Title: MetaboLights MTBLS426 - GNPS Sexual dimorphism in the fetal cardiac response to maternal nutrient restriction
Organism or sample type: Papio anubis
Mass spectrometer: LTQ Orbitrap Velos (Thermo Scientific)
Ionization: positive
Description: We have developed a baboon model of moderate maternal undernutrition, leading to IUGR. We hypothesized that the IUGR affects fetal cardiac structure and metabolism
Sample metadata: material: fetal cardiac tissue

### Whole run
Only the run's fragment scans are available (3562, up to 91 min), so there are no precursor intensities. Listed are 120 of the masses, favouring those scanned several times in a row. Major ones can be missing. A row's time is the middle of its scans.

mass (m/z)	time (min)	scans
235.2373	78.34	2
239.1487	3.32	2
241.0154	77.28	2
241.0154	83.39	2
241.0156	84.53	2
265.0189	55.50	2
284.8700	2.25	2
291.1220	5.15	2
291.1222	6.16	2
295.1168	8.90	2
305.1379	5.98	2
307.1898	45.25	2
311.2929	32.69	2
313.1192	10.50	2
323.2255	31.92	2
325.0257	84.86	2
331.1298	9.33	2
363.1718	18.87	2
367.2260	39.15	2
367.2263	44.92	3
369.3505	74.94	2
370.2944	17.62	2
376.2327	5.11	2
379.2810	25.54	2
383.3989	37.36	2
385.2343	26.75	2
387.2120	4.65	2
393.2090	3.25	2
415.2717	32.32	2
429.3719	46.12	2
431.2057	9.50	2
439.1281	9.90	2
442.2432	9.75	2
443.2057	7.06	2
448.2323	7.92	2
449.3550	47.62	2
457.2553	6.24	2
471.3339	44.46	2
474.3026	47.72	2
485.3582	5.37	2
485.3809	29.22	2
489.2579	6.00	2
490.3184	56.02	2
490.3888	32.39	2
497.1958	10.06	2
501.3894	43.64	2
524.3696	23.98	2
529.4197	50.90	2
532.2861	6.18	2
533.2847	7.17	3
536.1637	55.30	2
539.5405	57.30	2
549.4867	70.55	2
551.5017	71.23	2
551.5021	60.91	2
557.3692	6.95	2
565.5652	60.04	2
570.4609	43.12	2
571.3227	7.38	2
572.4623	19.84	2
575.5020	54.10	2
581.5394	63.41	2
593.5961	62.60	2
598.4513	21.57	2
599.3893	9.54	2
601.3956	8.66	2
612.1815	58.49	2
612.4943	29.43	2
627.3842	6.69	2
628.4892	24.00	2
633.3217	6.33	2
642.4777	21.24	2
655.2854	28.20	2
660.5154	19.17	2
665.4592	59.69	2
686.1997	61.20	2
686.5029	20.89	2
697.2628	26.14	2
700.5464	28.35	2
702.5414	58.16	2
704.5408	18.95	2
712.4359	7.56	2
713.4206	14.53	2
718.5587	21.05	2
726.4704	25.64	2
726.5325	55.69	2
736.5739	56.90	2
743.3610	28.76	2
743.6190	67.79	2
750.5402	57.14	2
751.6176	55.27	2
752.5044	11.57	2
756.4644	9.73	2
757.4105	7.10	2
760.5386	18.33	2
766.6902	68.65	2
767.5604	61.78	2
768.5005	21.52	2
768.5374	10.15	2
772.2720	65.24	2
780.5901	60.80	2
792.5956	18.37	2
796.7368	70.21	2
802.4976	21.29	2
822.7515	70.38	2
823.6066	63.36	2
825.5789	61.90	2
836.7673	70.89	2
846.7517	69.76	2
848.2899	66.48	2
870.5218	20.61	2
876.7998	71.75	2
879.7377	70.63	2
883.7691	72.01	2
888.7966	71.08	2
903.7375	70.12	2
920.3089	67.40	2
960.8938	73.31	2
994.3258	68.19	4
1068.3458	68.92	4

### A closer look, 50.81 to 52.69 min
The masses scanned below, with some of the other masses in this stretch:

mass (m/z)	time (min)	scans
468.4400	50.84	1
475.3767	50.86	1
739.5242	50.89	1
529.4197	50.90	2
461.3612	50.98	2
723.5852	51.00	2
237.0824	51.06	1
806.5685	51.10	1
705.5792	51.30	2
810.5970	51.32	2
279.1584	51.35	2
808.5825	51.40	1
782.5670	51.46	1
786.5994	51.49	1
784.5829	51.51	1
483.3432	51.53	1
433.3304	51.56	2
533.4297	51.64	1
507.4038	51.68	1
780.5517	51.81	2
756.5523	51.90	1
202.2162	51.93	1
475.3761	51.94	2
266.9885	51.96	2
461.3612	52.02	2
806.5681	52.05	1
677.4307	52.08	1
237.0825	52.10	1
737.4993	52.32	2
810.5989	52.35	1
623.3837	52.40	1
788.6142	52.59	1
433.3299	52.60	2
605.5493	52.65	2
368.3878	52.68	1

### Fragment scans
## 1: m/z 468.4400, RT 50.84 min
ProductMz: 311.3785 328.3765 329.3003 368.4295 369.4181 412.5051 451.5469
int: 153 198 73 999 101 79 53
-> The ion is C29H58NO3+. This scan alone may not settle the call. Some main peaks are unassigned, so the spectrum may be mixed.

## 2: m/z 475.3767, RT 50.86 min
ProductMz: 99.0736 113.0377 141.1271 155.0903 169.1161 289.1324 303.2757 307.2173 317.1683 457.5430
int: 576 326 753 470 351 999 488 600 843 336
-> By mass alone: 141.1271 C9H17O+, 113.0377 C9H5+.

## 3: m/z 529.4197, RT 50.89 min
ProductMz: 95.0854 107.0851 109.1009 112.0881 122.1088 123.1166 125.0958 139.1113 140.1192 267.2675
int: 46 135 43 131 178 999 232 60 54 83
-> By mass alone: 125.0958 C8H13O+, 123.1166 C9H15+, 107.0851 C8H11+.

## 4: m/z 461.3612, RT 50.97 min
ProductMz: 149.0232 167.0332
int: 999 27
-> C29H49O4+; most likely C29H48O4 as [M+H]+. No structure assigned. Confidence 0.97.
Ranked candidates for C29H48O4 [M+H]+: 1-O-decyl 2-O-undecyl benzene-1,2-dicarboxylate, CCCCCCCCCCCOC(=O)c1ccccc1C(=O)OCCCCCCCCCC (0.25); CCCCCCCCCCCCCCOC(=O)c1ccccc1C(=O)OC(C(C)C)C(C)C (0.04); 2-O-heptan-2-yl 1-O-tetradecyl benzene-1,2-dicarboxylate, CCCCCCCCCCCCCCOC(=O)c1ccccc1C(=O)OC(C)CCCCC (0.03); 1-O-decyl 2-O-(9-methyldecyl) benzene-1,2-dicarboxylate, CCCCCCCCCCOC(=O)c1ccccc1C(=O)OCCCCCCCCC(C)C (0.03); none of these (0.65)
Assigned peaks: 149.0232 C8H5O3+

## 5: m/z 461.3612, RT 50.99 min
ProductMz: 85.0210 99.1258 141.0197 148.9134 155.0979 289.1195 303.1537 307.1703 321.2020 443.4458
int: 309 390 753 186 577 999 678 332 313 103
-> The ion is C29H49O4+. This scan alone may not settle the call. Some main peaks are unassigned, so the spectrum may be mixed.

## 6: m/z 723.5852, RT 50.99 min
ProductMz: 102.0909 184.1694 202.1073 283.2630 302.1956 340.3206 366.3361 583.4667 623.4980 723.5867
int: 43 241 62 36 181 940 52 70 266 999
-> Best ion formula, uncertain: C42H79N2O7+. Confidence 0.62.
Assigned peaks: 723.5867 precursor; 623.4980 C36H67N2O6+; 583.4667 C33H63N2O6+; 366.3361 C23H44NO2+; 340.3206 C21H42NO2+; 302.1956 C15H28NO5+; 202.1073 C9H16NO4+; 184.1694 C11H22NO+; 102.0909 C5H12NO+

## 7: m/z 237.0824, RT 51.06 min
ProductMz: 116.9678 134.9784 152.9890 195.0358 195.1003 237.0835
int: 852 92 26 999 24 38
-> Likely inorganic or metal-containing ion. Confidence 0.93.

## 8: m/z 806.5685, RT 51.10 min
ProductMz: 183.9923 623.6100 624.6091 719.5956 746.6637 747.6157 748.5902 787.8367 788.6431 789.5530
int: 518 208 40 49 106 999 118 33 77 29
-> The ion is C46H81NO8P+. Another ion of the same compound would help confirm this. Some main peaks are unassigned, so the spectrum may be mixed.

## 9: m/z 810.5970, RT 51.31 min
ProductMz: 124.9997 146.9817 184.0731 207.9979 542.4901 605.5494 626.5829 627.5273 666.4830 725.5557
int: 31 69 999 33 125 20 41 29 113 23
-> The ion is C44H86NNaO8P+. Confidence 0.95.
Assigned peaks: 666.4830 C36H70NNaO6P+; 146.9817 C2H5NaO4P+

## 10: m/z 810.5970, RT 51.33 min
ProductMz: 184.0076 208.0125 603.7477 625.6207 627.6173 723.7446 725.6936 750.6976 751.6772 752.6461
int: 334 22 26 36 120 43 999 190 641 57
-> Best ion formula, uncertain: C46H85NO8P+. Some main peaks are unassigned, so the spectrum may be mixed.

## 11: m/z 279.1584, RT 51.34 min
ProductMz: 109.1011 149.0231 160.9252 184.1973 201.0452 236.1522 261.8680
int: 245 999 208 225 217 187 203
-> Formula candidates: C16H23O4+ 0.11. Losses from the precursor: HNCO to 236.1522. By mass alone: 109.1011 C8H13+.

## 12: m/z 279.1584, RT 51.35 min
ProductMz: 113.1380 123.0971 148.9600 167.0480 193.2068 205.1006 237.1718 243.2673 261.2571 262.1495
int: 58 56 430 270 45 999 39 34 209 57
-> Best ion formula, uncertain: C16H23O4+.

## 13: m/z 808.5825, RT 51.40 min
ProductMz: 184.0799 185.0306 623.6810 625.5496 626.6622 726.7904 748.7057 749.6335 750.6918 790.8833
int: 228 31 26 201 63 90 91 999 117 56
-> Best ion formula, uncertain: C46H83NO8P+. Some main peaks are unassigned, so the spectrum may be mixed.

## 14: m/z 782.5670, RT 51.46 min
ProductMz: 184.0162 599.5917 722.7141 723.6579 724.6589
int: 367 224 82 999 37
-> Best ion formula, uncertain: C44H81NO8P+. Some main peaks are unassigned, so the spectrum may be mixed.

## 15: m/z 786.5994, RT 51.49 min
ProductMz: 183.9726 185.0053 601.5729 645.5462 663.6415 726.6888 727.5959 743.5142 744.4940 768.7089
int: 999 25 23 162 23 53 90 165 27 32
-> Best ion formula, uncertain: C44H85NO8P+. Some main peaks are unassigned, so the spectrum may be mixed.

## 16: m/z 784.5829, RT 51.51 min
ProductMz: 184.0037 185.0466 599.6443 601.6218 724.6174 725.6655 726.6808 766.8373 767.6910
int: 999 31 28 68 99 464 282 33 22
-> Best ion formula, uncertain: C44H83NO8P+.

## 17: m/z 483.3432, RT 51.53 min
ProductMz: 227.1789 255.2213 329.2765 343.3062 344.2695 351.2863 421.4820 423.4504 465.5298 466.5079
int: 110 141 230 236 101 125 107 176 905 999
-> Best ion formula, uncertain: C29H48NaO4+. Another ion of the same compound would help confirm this.

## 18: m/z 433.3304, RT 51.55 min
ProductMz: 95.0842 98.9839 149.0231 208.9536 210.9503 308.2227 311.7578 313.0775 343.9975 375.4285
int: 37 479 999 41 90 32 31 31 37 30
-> Best ion formula, uncertain: C27H45O4+. Confidence 0.58.
Ranked candidates for C27H44O4 [M+H]+: 2-O-decyl 1-O-nonyl benzene-1,2-dicarboxylate, CCCCCCCCCCOC(=O)c1ccccc1C(=O)OCCCCCCCCC (0.16); none of these (0.84)
Assigned peaks: 149.0231 C8H5O3+

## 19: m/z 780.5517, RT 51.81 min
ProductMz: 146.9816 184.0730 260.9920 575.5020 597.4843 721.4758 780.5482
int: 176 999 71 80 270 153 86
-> Best ion formula, uncertain: C42H80NNaO8P+. Confidence 0.62. Class: Glycerophospholipids.
Assigned peaks: 780.5482 precursor; 721.4758 C39H71NaO8P+ (loss of C3H9N); 146.9816 C2H5NaO4P+

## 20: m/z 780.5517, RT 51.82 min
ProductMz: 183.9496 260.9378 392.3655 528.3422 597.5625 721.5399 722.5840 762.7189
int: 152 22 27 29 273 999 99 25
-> A weak lead: PC 36:5, C44H79NO8P, [M]+. Confidence 0.60.
Assigned peaks: 721.5399 C42H76NO6P+•; 597.5625 C41H73O2+

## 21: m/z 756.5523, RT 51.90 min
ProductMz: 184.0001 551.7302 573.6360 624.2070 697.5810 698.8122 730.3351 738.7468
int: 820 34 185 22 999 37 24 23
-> Best ion formula, uncertain: C42H79NO8P+.

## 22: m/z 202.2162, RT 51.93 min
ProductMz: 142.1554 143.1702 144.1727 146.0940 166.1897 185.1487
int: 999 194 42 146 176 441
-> The ion is C12H28NO+. Some main peaks are unassigned, so the spectrum may be mixed.

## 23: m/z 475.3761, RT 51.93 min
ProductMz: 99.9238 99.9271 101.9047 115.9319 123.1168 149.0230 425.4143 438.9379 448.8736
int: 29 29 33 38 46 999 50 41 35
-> Best ion formula, uncertain: C30H51O4+. Confidence 0.57. Class: Benzene and substituted derivatives.
Assigned peaks: 149.0230 C8H5O3+; 123.1168 C9H15+

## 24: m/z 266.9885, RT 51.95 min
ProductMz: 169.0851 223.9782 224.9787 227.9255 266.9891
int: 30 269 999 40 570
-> Likely inorganic or metal-containing ion. Confidence 0.80.

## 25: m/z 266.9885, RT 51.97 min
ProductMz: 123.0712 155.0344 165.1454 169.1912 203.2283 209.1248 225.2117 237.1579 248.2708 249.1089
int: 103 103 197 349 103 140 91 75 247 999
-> Likely inorganic or metal-containing ion. This scan alone may not settle the call. Confidence 0.78.

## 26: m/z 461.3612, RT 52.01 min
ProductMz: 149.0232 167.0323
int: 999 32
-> Best ion formula, uncertain: C29H49O4+. Confidence 0.79.
Ranked candidates for C29H48O4 [M+H]+: 1-O-decyl 2-O-undecyl benzene-1,2-dicarboxylate, CCCCCCCCCCCOC(=O)c1ccccc1C(=O)OCCCCCCCCCC (0.16); 1-O-decyl 2-O-(9-methyldecyl) benzene-1,2-dicarboxylate, CCCCCCCCCCOC(=O)c1ccccc1C(=O)OCCCCCCCCC(C)C (0.08); 1-O-hexadecyl 2-O-(3-methylbutyl) benzene-1,2-dicarboxylate, CCCCCCCCCCCCCCCCOC(=O)c1ccccc1C(=O)OCCC(C)C (0.05); 2-O-heptan-2-yl 1-O-tetradecyl benzene-1,2-dicarboxylate, CCCCCCCCCCCCCCOC(=O)c1ccccc1C(=O)OC(C)CCCCC (0.04); CCCCCCCCCCCCCOC(=O)c1ccccc1C(=O)OC(C)CCCC(C)C (0.04); none of these (0.63)
Assigned peaks: 149.0232 C8H5O3+

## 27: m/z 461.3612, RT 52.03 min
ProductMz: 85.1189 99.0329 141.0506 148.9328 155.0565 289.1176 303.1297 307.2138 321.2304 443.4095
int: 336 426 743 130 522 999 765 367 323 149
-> Best ion formula, uncertain: C29H49O4+. This scan alone may not settle the call. Some main peaks are unassigned, so the spectrum may be mixed.

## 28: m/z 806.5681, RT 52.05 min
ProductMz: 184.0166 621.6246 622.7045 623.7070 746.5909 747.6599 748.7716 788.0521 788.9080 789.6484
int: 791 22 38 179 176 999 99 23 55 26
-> The ion is C46H81NO8P+. This scan alone may not settle the call. Some main peaks are unassigned, so the spectrum may be mixed.

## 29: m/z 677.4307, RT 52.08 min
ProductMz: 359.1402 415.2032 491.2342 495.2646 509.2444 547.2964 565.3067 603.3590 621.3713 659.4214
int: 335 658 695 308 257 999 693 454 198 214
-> Best ion formula, uncertain: C42H62O5P+. Confidence 0.51.
Assigned peaks: 659.4214 C42H60O4P+ (loss of H2O); 621.3713 C38H54O5P+ (loss of C4H8); 603.3590 C38H52O4P+ (loss of C4H10O); 565.3067 C34H46O5P+; 547.2964 C34H44O4P+; 509.2444 C30H38O5P+; 495.2646 C30H40O4P+; 491.2342 C30H36O4P+; 415.2032 C24H32O4P+; 359.1402 C20H24O4P+

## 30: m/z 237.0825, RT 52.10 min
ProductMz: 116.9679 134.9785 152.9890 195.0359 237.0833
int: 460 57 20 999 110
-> Likely inorganic or metal-containing ion. Confidence 0.93.

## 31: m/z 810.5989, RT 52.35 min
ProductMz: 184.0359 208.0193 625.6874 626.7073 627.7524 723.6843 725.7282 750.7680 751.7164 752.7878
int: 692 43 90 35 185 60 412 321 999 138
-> Best ion formula, uncertain: C46H85NO8P+. Some main peaks are unassigned, so the spectrum may be mixed.

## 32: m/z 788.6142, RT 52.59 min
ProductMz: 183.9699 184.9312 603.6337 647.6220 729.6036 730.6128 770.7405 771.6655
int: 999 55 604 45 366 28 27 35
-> Best ion formula, uncertain: C44H87NO8P+. Some main peaks are unassigned, so the spectrum may be mixed.

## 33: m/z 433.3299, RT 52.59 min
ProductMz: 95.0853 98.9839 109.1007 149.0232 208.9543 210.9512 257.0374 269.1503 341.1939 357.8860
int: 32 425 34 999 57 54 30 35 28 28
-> Best ion formula, uncertain: C27H45O4+. Confidence 0.58.
Ranked candidates for C27H44O4 [M+H]+: 2-O-decyl 1-O-nonyl benzene-1,2-dicarboxylate, CCCCCCCCCCOC(=O)c1ccccc1C(=O)OCCCCCCCCC (0.16); none of these (0.84)
Assigned peaks: 149.0232 C8H5O3+

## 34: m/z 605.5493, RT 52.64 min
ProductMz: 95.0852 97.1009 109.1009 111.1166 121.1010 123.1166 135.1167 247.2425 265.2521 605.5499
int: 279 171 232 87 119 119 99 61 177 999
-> C39H73O4+; most likely C39H74O5 as [M+H-H2O]+. No structure assigned. Confidence 0.94. Class: Glycerolipids.
Assigned peaks: 605.5499 precursor; 265.2521 C18H33O+; 247.2425 C18H31+; 135.1167 C10H15+; 123.1166 C9H15+; 121.1010 C9H13+; 111.1166 C8H15+; 109.1009 C8H13+; 97.1009 C7H13+; 95.0852 C7H11+

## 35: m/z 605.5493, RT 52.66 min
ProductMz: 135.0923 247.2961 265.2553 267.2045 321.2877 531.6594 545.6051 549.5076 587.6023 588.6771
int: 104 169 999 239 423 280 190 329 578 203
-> Best ion formula, uncertain: C39H73O4+. Some main peaks are unassigned, so the spectrum may be mixed.

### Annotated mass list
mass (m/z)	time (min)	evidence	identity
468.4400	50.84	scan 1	probably C29H58NO3+ (the spectrum may be mixed)
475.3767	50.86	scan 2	unassigned
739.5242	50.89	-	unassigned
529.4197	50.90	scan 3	unassigned
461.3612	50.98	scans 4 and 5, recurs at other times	probably C29H48O4 [M+H]+ (perhaps background, or a peak's tail)
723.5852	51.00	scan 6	tentatively C42H79N2O7+
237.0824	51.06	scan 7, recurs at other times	probably an inorganic or metal-containing ion (perhaps background, or a peak's tail)
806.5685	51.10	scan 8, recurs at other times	probably C46H81NO8P+ (the spectrum may be mixed) (perhaps background, or a peak's tail)
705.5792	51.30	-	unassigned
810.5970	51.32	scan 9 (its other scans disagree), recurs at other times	C44H86NNaO8P+ (perhaps background, or a peak's tail)
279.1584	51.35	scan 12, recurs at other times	tentatively C16H23O4+ (perhaps background, or a peak's tail)
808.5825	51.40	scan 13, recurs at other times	tentatively C46H83NO8P+ (the spectrum may be mixed) (perhaps background, or a peak's tail)
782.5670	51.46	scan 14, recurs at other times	tentatively C44H81NO8P+ (the spectrum may be mixed) (perhaps background, or a peak's tail)
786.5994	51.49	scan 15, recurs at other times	tentatively C44H85NO8P+ (the spectrum may be mixed) (perhaps background, or a peak's tail)
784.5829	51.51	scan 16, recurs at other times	tentatively C44H83NO8P+ (perhaps background, or a peak's tail)
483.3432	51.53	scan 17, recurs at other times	tentatively C29H48NaO4+ (perhaps background, or a peak's tail)
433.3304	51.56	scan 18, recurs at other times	tentatively C27H45O4+ (perhaps background, or a peak's tail)
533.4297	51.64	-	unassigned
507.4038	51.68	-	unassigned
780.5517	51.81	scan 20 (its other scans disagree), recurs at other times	tentatively PC 36:5, C44H79NO8P [M]+ (perhaps background, or a peak's tail)
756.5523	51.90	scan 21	tentatively C42H79NO8P+
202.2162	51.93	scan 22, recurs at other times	probably C12H28NO+ (the spectrum may be mixed) (perhaps background, or a peak's tail)
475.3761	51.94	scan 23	tentatively C30H51O4+
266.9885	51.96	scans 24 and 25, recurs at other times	probably an inorganic or metal-containing ion (perhaps background, or a peak's tail)
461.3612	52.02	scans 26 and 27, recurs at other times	tentatively C29H49O4+ (perhaps background, or a peak's tail)
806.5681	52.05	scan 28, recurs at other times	probably C46H81NO8P+ (the spectrum may be mixed) (perhaps background, or a peak's tail)
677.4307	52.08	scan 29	tentatively C42H62O5P+
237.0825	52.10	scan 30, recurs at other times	probably an inorganic or metal-containing ion (perhaps background, or a peak's tail)
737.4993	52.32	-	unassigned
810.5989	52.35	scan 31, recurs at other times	tentatively C46H85NO8P+ (the spectrum may be mixed) (perhaps background, or a peak's tail)
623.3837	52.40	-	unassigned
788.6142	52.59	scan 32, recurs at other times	tentatively C44H87NO8P+ (the spectrum may be mixed) (perhaps background, or a peak's tail)
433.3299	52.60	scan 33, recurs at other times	tentatively C27H45O4+ (perhaps background, or a peak's tail)
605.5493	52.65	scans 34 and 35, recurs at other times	probably C39H74O5 [M+H-H2O]+ (perhaps background, or a peak's tail)
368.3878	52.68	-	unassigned